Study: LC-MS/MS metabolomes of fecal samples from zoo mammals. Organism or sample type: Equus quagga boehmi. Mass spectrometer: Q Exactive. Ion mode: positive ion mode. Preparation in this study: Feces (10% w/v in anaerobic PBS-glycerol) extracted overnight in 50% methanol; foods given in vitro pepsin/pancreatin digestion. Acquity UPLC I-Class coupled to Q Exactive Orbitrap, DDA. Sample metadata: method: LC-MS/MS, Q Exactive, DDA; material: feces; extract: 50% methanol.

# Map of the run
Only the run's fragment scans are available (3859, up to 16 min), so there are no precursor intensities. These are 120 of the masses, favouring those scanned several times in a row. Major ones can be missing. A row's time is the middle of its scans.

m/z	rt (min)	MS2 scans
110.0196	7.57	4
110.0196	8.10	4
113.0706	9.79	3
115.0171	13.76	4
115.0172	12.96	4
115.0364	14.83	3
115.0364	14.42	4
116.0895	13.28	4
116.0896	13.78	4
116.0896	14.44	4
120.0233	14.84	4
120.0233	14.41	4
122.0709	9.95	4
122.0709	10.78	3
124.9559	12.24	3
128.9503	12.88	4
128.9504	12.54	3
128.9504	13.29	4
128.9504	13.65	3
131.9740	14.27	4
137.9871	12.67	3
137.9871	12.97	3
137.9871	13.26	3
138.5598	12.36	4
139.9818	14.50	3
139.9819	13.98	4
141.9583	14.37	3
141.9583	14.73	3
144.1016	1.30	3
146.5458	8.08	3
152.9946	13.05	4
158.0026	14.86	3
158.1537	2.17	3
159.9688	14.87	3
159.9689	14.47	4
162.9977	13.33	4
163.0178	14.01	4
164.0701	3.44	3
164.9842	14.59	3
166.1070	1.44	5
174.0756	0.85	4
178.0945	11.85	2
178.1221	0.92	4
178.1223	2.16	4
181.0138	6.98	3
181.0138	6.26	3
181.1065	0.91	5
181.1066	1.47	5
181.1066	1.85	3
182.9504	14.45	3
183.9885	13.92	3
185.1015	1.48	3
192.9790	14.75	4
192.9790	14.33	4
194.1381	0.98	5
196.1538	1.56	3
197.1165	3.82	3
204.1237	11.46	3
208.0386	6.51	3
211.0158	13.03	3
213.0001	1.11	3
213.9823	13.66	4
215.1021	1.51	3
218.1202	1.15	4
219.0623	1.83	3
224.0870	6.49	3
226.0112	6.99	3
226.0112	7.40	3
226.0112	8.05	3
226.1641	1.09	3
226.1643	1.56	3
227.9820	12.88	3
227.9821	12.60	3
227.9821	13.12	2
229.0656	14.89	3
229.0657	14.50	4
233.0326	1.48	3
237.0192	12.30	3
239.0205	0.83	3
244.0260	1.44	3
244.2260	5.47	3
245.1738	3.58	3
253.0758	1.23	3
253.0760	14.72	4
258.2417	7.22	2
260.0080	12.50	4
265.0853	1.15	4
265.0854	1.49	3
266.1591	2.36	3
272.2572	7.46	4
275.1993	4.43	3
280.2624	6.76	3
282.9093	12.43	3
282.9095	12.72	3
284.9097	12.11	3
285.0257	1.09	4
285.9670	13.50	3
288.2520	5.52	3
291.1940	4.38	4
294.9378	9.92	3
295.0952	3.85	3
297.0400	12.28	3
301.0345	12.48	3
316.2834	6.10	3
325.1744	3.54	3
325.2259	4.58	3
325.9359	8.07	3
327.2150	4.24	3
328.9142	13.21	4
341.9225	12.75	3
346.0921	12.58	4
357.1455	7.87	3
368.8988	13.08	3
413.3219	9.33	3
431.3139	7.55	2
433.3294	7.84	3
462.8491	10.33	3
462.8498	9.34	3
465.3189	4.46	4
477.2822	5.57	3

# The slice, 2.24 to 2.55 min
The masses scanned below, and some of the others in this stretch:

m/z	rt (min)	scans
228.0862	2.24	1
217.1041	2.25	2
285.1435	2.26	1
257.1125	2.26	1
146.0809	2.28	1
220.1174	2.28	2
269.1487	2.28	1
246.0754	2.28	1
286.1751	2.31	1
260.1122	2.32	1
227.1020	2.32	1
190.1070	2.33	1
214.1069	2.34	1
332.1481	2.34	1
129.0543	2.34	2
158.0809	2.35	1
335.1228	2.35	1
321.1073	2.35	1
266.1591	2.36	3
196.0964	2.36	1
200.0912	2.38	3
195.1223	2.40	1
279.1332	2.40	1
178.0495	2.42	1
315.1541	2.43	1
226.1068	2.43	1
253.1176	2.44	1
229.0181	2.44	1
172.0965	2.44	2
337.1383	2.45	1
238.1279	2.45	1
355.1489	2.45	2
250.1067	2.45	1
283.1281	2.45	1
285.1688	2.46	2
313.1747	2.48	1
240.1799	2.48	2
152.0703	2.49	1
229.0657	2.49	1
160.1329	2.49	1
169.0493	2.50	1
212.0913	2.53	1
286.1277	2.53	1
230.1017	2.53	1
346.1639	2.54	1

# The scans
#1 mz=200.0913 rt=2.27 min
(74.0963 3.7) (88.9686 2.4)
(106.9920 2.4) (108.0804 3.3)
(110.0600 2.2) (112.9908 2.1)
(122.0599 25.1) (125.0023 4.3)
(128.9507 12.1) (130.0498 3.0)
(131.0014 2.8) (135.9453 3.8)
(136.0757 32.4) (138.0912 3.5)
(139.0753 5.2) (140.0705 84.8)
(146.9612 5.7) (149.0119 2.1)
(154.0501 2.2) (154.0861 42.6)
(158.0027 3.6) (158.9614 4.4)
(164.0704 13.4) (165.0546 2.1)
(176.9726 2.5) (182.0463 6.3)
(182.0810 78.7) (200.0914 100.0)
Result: Ion formula C9H14NO4+; adduct and structure open.
Fragment ions:
- m/z 200.0914 precursor
- m/z 182.0810 C9H12NO3+
- m/z 164.0704 C9H10NO2+
- m/z 154.0861 C8H12NO2+
- m/z 140.0705 C7H10NO2+
- m/z 139.0753 C8H11O2+
- m/z 138.0912 C8H12NO+
- m/z 136.0757 C8H10NO+
- m/z 122.0599 C7H8NO+

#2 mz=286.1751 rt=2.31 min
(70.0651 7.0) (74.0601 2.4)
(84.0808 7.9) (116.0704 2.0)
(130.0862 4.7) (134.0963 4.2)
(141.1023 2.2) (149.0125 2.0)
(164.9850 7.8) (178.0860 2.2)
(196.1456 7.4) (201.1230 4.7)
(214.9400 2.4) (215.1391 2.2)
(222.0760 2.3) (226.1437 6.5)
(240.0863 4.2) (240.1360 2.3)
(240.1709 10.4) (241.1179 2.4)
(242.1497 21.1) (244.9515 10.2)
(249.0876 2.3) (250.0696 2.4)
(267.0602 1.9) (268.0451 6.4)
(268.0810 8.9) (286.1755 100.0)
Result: Tentatively Ala-Pro-Val, CC(N)C(=O)N1CCCC1C(=O)NC(C(=O)O)C(C)C or a related isomer (C13H23N3O4, [M+H]+). A better scan would help confirm this.
Fragment ions:
- m/z 286.1755 precursor
- m/z 242.1497 C11H20N3O3+
- m/z 241.1179 C11H17N2O4+
- m/z 240.1709 C12H22N3O2+
- m/z 226.1437 C12H20NO3+
- m/z 215.1391 C10H19N2O3+
- m/z 201.1230 C9H17N2O3+
- m/z 178.0860 C10H12NO2+
- m/z 141.1023 C7H13N2O+
- m/z 134.0963 C9H12N+
- m/z 130.0862 C6H12NO2+
- m/z 116.0704 C5H10NO2+
- m/z 84.0808 C5H10N+
- m/z 74.0601 C3H8NO+
- m/z 70.0651 C4H8N+

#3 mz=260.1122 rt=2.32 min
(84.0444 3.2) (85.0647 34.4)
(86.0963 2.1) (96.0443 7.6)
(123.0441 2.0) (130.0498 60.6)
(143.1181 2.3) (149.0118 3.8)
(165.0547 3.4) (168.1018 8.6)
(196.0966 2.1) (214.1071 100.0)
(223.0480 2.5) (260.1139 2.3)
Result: Likely formula C11H17NO6 ([M+H]+, ion C11H18NO6+). Class: Carboxylic acids and derivatives.
Fragment ions:
- m/z 260.1139 precursor
- m/z 214.1071 C10H16NO4+
- m/z 168.1018 C9H14NO2+
- m/z 130.0498 C5H8NO3+
- m/z 96.0443 C5H6NO+
- m/z 85.0647 C5H9O+

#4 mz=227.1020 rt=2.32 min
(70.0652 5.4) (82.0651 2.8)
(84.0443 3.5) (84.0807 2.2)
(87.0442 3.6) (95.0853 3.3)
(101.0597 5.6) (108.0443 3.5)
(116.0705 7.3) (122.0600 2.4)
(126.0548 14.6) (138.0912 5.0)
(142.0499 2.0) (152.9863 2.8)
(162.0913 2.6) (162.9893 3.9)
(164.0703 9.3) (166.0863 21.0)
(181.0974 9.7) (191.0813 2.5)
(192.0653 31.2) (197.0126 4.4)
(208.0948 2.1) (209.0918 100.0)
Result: Likely formula C10H14N2O4 ([M+H]+, ion C10H15N2O4+).
Fragment ions:
- m/z 209.0918 C10H13N2O3+
- m/z 192.0653 C10H10NO3+
- m/z 181.0974 C9H13N2O2+
- m/z 166.0863 C9H12NO2+
- m/z 164.0703 C9H10NO2+
- m/z 138.0912 C8H12NO+
- m/z 126.0548 C6H8NO2+
- m/z 116.0705 C5H10NO2+
- m/z 101.0597 C5H9O2+
- m/z 70.0652 C4H8N+

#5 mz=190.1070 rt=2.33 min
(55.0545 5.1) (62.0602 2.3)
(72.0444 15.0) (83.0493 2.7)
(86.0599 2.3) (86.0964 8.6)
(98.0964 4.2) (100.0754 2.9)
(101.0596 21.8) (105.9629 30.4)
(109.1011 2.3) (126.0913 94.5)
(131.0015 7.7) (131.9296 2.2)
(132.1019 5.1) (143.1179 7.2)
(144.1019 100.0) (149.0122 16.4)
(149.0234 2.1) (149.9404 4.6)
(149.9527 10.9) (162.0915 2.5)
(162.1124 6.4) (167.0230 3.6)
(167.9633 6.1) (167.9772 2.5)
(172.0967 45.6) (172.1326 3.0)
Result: Ion formula C8H16NO4+; adduct and structure open. Class: Carboxylic acids and derivatives.
Fragment ions:
- m/z 172.0967 C8H14NO3+
- m/z 162.1124 C7H16NO3+
- m/z 144.1019 C7H14NO2+
- m/z 132.1019 C6H14NO2+
- m/z 126.0913 C7H12NO+
- m/z 101.0596 C5H9O2+
- m/z 98.0964 C6H12N+
- m/z 86.0964 C5H12N+
- m/z 72.0444 C3H6NO+
- m/z 55.0545 C4H7+

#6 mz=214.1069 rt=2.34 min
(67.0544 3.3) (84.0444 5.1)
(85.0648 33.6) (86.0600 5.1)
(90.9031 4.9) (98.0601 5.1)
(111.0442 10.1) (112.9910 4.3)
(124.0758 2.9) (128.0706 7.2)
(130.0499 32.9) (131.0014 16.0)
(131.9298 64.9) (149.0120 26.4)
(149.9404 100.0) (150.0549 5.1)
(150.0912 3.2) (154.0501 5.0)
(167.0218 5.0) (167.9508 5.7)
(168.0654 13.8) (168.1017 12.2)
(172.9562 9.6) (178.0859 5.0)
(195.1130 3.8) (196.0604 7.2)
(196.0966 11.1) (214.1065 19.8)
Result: Ion formula C10H16NO4+; adduct and structure open. Possibly formed in the source. Some main peaks are unassigned, so the spectrum may be mixed.

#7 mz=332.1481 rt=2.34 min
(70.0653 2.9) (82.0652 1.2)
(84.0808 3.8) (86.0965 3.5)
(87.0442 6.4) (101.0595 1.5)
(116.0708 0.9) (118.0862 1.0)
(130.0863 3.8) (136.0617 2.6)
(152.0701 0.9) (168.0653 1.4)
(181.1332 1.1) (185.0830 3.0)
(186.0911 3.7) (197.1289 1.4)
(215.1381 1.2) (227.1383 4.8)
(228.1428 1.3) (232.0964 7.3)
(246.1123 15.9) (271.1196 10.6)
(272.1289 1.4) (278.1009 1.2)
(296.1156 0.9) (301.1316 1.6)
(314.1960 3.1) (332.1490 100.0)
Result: Ion formula probably C18H22NO5+. A better scan would help confirm this.
Fragment ions:
- m/z 332.1490 precursor
- m/z 301.1316 C17H19NO4+•
- m/z 272.1289 C16H18NO3+
- m/z 271.1196 C16H17NO3+•
- m/z 246.1123 C14H16NO3+
- m/z 232.0964 C13H14NO3+
- m/z 186.0911 C12H12NO+
- m/z 185.0830 C12H11NO+•
- m/z 168.0653 C8H10NO3+
- m/z 152.0701 C8H10NO2+
- m/z 130.0863 C6H12NO2+
- m/z 118.0862 C5H12NO2+
- m/z 116.0708 C5H10NO2+
- m/z 101.0595 C5H9O2+
- m/z 87.0442 C4H7O2+
- m/z 86.0965 C5H12N+
- m/z 84.0808 C5H10N+
- m/z 82.0652 C5H8N+
- m/z 70.0653 C4H8N+

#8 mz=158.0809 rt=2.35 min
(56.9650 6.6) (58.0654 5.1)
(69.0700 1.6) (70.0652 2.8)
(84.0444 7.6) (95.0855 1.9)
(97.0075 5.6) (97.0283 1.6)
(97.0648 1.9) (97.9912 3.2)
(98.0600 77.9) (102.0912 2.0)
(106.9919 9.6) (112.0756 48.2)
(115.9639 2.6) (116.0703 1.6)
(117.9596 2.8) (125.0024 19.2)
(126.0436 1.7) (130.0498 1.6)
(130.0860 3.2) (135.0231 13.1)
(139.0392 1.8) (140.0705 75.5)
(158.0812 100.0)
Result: Ion formula C7H12NO3+; adduct and structure open.
Fragment ions:
- m/z 158.0812 precursor
- m/z 140.0705 C7H10NO2+
- m/z 130.0860 C6H12NO2+
- m/z 112.0756 C6H10NO+
- m/z 98.0600 C5H8NO+
- m/z 84.0444 C4H6NO+
- m/z 58.0654 C3H8N+

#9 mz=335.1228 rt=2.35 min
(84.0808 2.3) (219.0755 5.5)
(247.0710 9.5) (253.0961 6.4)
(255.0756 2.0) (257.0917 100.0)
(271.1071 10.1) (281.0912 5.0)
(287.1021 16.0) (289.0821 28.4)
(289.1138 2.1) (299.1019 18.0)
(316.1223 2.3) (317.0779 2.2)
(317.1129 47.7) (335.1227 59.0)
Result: Likely formula C16H18N2O6 ([M+H]+, ion C16H19N2O6+).
Fragment ions:
- m/z 335.1227 precursor
- m/z 317.1129 C16H17N2O5+
- m/z 299.1019 C16H15N2O4+
- m/z 289.0821 C14H13N2O5+
- m/z 287.1021 C15H15N2O4+
- m/z 281.0912 C16H13N2O3+
- m/z 271.1071 C15H15N2O3+
- m/z 257.0917 C14H13N2O3+
- m/z 253.0961 C15H13N2O2+
- m/z 247.0710 C12H11N2O4+
- m/z 219.0755 C11H11N2O3+

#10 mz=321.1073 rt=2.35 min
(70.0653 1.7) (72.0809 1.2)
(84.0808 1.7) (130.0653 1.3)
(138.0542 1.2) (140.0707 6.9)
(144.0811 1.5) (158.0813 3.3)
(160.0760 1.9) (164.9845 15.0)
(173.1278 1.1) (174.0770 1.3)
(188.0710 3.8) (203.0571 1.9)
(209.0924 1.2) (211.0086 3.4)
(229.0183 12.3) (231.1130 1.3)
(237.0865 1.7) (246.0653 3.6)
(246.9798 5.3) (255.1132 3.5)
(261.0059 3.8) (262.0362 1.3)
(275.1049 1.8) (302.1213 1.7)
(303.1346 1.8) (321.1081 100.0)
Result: Fragments with one fitting formula: 158.0813 C7H12NO3+, 144.0811 C10H10N+, 140.0707 C7H10NO2+, 130.0653 C9H8N+, 84.0808 C5H10N+, 72.0809 C4H10N+, 70.0653 C4H8N+.

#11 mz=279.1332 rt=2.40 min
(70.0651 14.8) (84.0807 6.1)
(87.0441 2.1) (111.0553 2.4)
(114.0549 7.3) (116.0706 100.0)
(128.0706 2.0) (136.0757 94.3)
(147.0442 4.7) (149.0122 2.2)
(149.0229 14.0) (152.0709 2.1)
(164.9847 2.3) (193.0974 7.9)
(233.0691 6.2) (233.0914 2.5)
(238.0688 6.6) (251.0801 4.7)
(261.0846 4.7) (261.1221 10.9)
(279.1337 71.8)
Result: Likely formula C14H18N2O4 ([M+H]+, ion C14H19N2O4+). Class: Carboxylic acids and derivatives.
Fragment ions:
- m/z 279.1337 precursor
- m/z 261.1221 C14H17N2O3+
- m/z 193.0974 C10H13N2O2+
- m/z 149.0229 C8H5O3+
- m/z 147.0442 C9H7O2+
- m/z 136.0757 C8H10NO+
- m/z 116.0706 C5H10NO2+
- m/z 114.0549 C5H8NO2+
- m/z 84.0807 C5H10N+
- m/z 70.0651 C4H8N+

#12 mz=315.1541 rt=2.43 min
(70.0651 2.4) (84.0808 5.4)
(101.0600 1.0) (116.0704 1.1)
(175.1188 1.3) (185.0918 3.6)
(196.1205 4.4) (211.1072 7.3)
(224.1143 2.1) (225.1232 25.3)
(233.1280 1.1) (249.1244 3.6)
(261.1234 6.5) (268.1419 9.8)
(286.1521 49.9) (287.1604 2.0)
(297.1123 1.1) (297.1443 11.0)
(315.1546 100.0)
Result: Likely formula C14H22N2O6 ([M+H]+, ion C14H23N2O6+).
Fragment ions:
- m/z 315.1546 precursor
- m/z 297.1443 C14H21N2O5+
- m/z 286.1521 C13H22N2O5+•
- m/z 268.1419 C13H20N2O4+•
- m/z 261.1234 C14H17N2O3+
- m/z 225.1232 C11H17N2O3+
- m/z 211.1072 C10H15N2O3+
- m/z 185.0918 C8H13N2O3+
- m/z 84.0808 C5H10N+
- m/z 70.0651 C4H8N+

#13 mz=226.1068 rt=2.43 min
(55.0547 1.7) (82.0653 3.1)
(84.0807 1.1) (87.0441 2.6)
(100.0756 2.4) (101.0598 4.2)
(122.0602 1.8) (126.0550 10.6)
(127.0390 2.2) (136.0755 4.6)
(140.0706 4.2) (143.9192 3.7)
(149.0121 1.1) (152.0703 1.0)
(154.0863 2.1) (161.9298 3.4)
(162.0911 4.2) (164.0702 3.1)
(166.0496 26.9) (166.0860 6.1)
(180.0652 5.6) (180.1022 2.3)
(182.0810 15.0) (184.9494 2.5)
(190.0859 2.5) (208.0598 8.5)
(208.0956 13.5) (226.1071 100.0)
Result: Ion formula C11H16NO4+; adduct and structure open.
Fragment ions:
- m/z 226.1071 precursor
- m/z 190.0859 C11H12NO2+
- m/z 182.0810 C9H12NO3+
- m/z 180.1022 C10H14NO2+
- m/z 180.0652 C9H10NO3+
- m/z 166.0860 C9H12NO2+
- m/z 166.0496 C8H8NO3+
- m/z 164.0702 C9H10NO2+
- m/z 162.0911 C10H12NO+
- m/z 154.0863 C8H12NO2+
- m/z 140.0706 C7H10NO2+
- m/z 136.0755 C8H10NO+
- m/z 127.0390 C6H7O3+
- m/z 126.0550 C6H8NO2+
- m/z 122.0602 C7H8NO+
- m/z 101.0598 C5H9O2+
- m/z 100.0756 C5H10NO+
- m/z 87.0441 C4H7O2+
- m/z 82.0653 C5H8N+
- m/z 55.0547 C4H7+

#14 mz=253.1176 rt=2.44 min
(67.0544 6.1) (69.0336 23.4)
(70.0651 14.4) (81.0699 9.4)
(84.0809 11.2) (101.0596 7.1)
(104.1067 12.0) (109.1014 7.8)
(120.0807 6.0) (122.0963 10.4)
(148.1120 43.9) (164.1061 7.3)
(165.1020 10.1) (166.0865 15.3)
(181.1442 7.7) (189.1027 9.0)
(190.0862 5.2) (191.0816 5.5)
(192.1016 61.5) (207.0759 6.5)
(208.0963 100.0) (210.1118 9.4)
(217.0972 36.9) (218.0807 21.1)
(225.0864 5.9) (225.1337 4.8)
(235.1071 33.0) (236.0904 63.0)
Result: Ion formula C12H17N2O4+; adduct and structure open.
Fragment ions:
- m/z 235.1071 C12H15N2O3+
- m/z 225.0864 C10H13N2O4+
- m/z 218.0807 C12H12NO3+
- m/z 217.0972 C12H13N2O2+
- m/z 210.1118 C11H16NO3+
- m/z 208.0963 C11H14NO3+
- m/z 207.0759 C10H11N2O3+
- m/z 192.1016 C11H14NO2+
- m/z 191.0816 C10H11N2O2+
- m/z 190.0862 C11H12NO2+
- m/z 189.1027 C11H13N2O+
- m/z 166.0865 C9H12NO2+
- m/z 165.1020 C9H13N2O+
- m/z 164.1061 C10H14NO+
- m/z 148.1120 C10H14N+
- m/z 122.0963 C8H12N+
- m/z 120.0807 C8H10N+
- m/z 109.1014 C8H13+
- m/z 101.0596 C5H9O2+
- m/z 84.0809 C5H10N+
- m/z 81.0699 C6H9+
- m/z 70.0651 C4H8N+
- m/z 69.0336 C4H5O+
- m/z 67.0544 C5H7+

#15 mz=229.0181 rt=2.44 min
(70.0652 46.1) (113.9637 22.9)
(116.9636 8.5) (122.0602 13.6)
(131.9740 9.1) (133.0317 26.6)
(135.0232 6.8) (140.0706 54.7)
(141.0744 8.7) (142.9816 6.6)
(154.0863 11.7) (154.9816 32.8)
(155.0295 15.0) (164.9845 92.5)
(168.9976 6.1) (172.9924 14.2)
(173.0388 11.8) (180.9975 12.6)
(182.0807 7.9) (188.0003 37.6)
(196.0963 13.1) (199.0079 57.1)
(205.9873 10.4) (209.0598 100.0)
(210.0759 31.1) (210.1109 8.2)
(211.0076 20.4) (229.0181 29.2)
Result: Reads as iron adduct ion (FeC5H17O4S+). A better scan would help confirm this.

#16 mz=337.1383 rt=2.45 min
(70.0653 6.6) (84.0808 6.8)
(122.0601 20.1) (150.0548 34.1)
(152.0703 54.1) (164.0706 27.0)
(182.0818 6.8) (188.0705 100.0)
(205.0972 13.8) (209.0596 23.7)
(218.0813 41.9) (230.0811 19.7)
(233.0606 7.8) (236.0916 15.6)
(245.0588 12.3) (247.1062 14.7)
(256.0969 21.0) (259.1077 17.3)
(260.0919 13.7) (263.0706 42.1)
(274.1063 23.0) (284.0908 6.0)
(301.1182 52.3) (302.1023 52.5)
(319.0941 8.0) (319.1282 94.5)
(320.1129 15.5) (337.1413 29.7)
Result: Likely formula C16H20N2O6 ([M+H]+, ion C16H21N2O6+).
Fragment ions:
- m/z 337.1413 precursor
- m/z 320.1129 C16H18NO6+
- m/z 319.1282 C16H19N2O5+
- m/z 302.1023 C16H16NO5+
- m/z 301.1182 C16H17N2O4+
- m/z 284.0908 C16H14NO4+
- m/z 274.1063 C15H16NO4+
- m/z 260.0919 C14H14NO4+
- m/z 259.1077 C14H15N2O3+
- m/z 256.0969 C15H14NO3+
- m/z 236.0916 C12H14NO4+
- m/z 230.0811 C13H12NO3+
- m/z 218.0813 C12H12NO3+
- m/z 209.0596 C14H9O2+
- m/z 205.0972 C11H13N2O2+
- m/z 188.0705 C11H10NO2+
- m/z 182.0818 C9H12NO3+
- m/z 164.0706 C9H10NO2+
- m/z 152.0703 C8H10NO2+
- m/z 150.0548 C8H8NO2+
- m/z 122.0601 C7H8NO+
- m/z 84.0808 C5H10N+
- m/z 70.0653 C4H8N+

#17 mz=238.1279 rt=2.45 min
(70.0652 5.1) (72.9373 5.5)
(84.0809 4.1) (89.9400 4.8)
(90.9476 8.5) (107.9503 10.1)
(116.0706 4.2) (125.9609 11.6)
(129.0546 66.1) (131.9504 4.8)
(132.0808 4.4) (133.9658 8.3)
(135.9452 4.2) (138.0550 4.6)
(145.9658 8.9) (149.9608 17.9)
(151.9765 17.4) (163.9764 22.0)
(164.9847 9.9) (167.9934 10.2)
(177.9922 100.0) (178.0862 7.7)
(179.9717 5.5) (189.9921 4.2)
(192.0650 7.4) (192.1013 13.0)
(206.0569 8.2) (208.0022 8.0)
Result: Ion formula probably C9H20NO6+. Another ion of the same compound would help confirm this. Some main peaks are unassigned, so the spectrum may be mixed.

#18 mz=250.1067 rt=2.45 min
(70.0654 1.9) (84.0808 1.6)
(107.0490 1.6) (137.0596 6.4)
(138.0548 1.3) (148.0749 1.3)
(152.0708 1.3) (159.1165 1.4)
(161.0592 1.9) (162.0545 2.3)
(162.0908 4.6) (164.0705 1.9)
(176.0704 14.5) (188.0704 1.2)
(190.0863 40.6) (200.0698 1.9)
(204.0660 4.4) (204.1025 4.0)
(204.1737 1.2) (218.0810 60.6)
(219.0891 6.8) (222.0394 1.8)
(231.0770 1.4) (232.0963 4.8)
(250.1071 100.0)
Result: Ion formula C13H16NO4+; adduct and structure open.
Fragment ions:
- m/z 250.1071 precursor
- m/z 232.0963 C13H14NO3+
- m/z 219.0891 C12H13NO3+•
- m/z 218.0810 C12H12NO3+
- m/z 204.1025 C12H14NO2+
- m/z 204.0660 C11H10NO3+
- m/z 190.0863 C11H12NO2+
- m/z 176.0704 C10H10NO2+
- m/z 162.0908 C10H12NO+
- m/z 137.0596 C8H9O2+

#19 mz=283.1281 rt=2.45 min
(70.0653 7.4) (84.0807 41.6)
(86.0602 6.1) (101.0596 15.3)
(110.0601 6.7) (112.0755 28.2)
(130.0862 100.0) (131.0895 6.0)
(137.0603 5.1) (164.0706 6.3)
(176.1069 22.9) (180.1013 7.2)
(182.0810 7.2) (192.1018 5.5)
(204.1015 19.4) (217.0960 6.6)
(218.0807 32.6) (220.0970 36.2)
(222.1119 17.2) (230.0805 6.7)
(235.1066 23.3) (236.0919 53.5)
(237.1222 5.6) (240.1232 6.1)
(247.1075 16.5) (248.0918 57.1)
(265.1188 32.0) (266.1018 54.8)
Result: Ion formula C13H19N2O5+; adduct and structure open.
Fragment ions:
- m/z 266.1018 C13H16NO5+
- m/z 265.1188 C13H17N2O4+
- m/z 248.0918 C13H14NO4+
- m/z 247.1075 C13H15N2O3+
- m/z 240.1232 C12H18NO4+
- m/z 236.0919 C12H14NO4+
- m/z 230.0805 C13H12NO3+
- m/z 222.1119 C12H16NO3+
- m/z 220.0970 C12H14NO3+
- m/z 218.0807 C12H12NO3+
- m/z 204.1015 C12H14NO2+
- m/z 192.1018 C11H14NO2+
- m/z 182.0810 C9H12NO3+
- m/z 180.1013 C10H14NO2+
- m/z 176.1069 C11H14NO+
- m/z 164.0706 C9H10NO2+
- m/z 137.0603 C8H9O2+
- m/z 130.0862 C6H12NO2+
- m/z 112.0755 C6H10NO+
- m/z 110.0601 C6H8NO+
- m/z 101.0596 C5H9O2+
- m/z 86.0602 C4H8NO+
- m/z 84.0807 C5H10N+
- m/z 70.0653 C4H8N+

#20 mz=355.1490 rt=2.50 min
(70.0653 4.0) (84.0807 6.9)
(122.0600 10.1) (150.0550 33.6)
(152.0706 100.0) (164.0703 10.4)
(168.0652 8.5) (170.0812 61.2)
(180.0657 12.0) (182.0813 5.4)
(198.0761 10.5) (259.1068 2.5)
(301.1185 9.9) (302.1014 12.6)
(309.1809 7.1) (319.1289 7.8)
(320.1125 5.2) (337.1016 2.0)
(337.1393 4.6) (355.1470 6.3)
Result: Likely formula C16H22N2O7 ([M+H]+, ion C16H23N2O7+).
Fragment ions:
- m/z 355.1470 precursor
- m/z 337.1393 C16H21N2O6+
- m/z 320.1125 C16H18NO6+
- m/z 319.1289 C16H19N2O5+
- m/z 302.1014 C16H16NO5+
- m/z 301.1185 C16H17N2O4+
- m/z 198.0761 C9H12NO4+
- m/z 182.0813 C9H12NO3+
- m/z 180.0657 C9H10NO3+
- m/z 170.0812 C8H12NO3+
- m/z 168.0652 C8H10NO3+
- m/z 164.0703 C9H10NO2+
- m/z 152.0706 C8H10NO2+
- m/z 150.0550 C8H8NO2+
- m/z 122.0600 C7H8NO+
- m/z 84.0807 C5H10N+
- m/z 70.0653 C4H8N+

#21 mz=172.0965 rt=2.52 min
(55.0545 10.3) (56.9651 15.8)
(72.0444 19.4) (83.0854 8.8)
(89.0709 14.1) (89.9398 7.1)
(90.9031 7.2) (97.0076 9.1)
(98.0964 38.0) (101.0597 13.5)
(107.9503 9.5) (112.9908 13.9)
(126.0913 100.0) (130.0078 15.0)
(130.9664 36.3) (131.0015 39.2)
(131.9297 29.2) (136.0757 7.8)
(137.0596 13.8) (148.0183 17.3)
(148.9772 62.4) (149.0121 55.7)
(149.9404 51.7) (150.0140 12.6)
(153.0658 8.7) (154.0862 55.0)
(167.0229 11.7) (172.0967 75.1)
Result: Ion formula C8H14NO3+; adduct and structure open. A better scan would help confirm this. Some main peaks are unassigned, so the spectrum may be mixed.

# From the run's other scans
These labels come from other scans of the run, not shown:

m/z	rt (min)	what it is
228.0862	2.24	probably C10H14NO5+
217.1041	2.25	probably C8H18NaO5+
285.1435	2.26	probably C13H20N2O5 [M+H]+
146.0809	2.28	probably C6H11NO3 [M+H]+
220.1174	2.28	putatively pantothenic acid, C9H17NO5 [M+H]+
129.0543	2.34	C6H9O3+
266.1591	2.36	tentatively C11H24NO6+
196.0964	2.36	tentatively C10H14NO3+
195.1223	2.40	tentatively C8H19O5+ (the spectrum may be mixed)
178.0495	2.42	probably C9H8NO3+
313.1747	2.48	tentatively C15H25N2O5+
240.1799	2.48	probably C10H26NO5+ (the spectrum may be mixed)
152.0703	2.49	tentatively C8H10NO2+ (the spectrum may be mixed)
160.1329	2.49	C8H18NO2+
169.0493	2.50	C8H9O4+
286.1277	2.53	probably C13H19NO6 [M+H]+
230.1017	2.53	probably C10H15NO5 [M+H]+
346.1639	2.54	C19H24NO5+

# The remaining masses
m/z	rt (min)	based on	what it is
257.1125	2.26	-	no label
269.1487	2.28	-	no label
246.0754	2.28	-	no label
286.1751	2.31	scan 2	tentatively Ala-Pro-Val or an isomer, C13H23N3O4 [M+H]+
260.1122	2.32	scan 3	probably C11H17NO6 [M+H]+
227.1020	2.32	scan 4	probably C10H14N2O4 [M+H]+
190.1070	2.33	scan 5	C8H16NO4+
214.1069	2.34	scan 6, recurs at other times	probably C10H16NO4+ (the spectrum may be mixed) (perhaps background, or a peak's tail)
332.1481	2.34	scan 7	tentatively C18H22NO5+
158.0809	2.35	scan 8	C7H12NO3+
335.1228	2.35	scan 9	probably C16H18N2O6 [M+H]+
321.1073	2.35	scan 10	no label
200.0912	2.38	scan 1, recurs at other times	C9H14NO4+ (perhaps background, or a peak's tail)
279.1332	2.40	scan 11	probably C14H18N2O4 [M+H]+
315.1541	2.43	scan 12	probably C14H22N2O6 [M+H]+
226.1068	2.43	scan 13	C11H16NO4+
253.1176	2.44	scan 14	C12H17N2O4+
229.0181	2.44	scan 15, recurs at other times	probably an iron adduct ion (perhaps background, or a peak's tail)
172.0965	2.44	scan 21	probably C8H14NO3+ (the spectrum may be mixed)
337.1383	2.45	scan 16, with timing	probably [M+H-H2O]+ of the molecule that gives 355.1489 (C16H22N2O7)
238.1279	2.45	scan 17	tentatively C9H20NO6+ (the spectrum may be mixed)
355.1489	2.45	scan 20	probably C16H22N2O7 [M+H]+
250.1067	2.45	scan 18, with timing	probably [M+H-2H2O]+ of the molecule that gives 286.1277 (C13H19NO6)
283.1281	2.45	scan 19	C13H19N2O5+
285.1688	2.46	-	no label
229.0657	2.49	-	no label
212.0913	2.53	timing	probably [M+H-H2O]+ of the molecule that gives 230.1017 (C10H15NO5)

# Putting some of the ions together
- At 2.45 min, 2 masses probably come from one molecule, C16H22N2O7: 355.1489 [M+H]+ and 337.1383 [M+H-H2O]+.
- At 2.53 min, 2 masses probably come from one molecule, C13H19NO6: 286.1277 [M+H]+ and 250.1067 [M+H-2H2O]+.
- At 2.53 min, 2 masses probably come from one molecule, C10H15NO5: 230.1017 [M+H]+ and 212.0913 [M+H-H2O]+.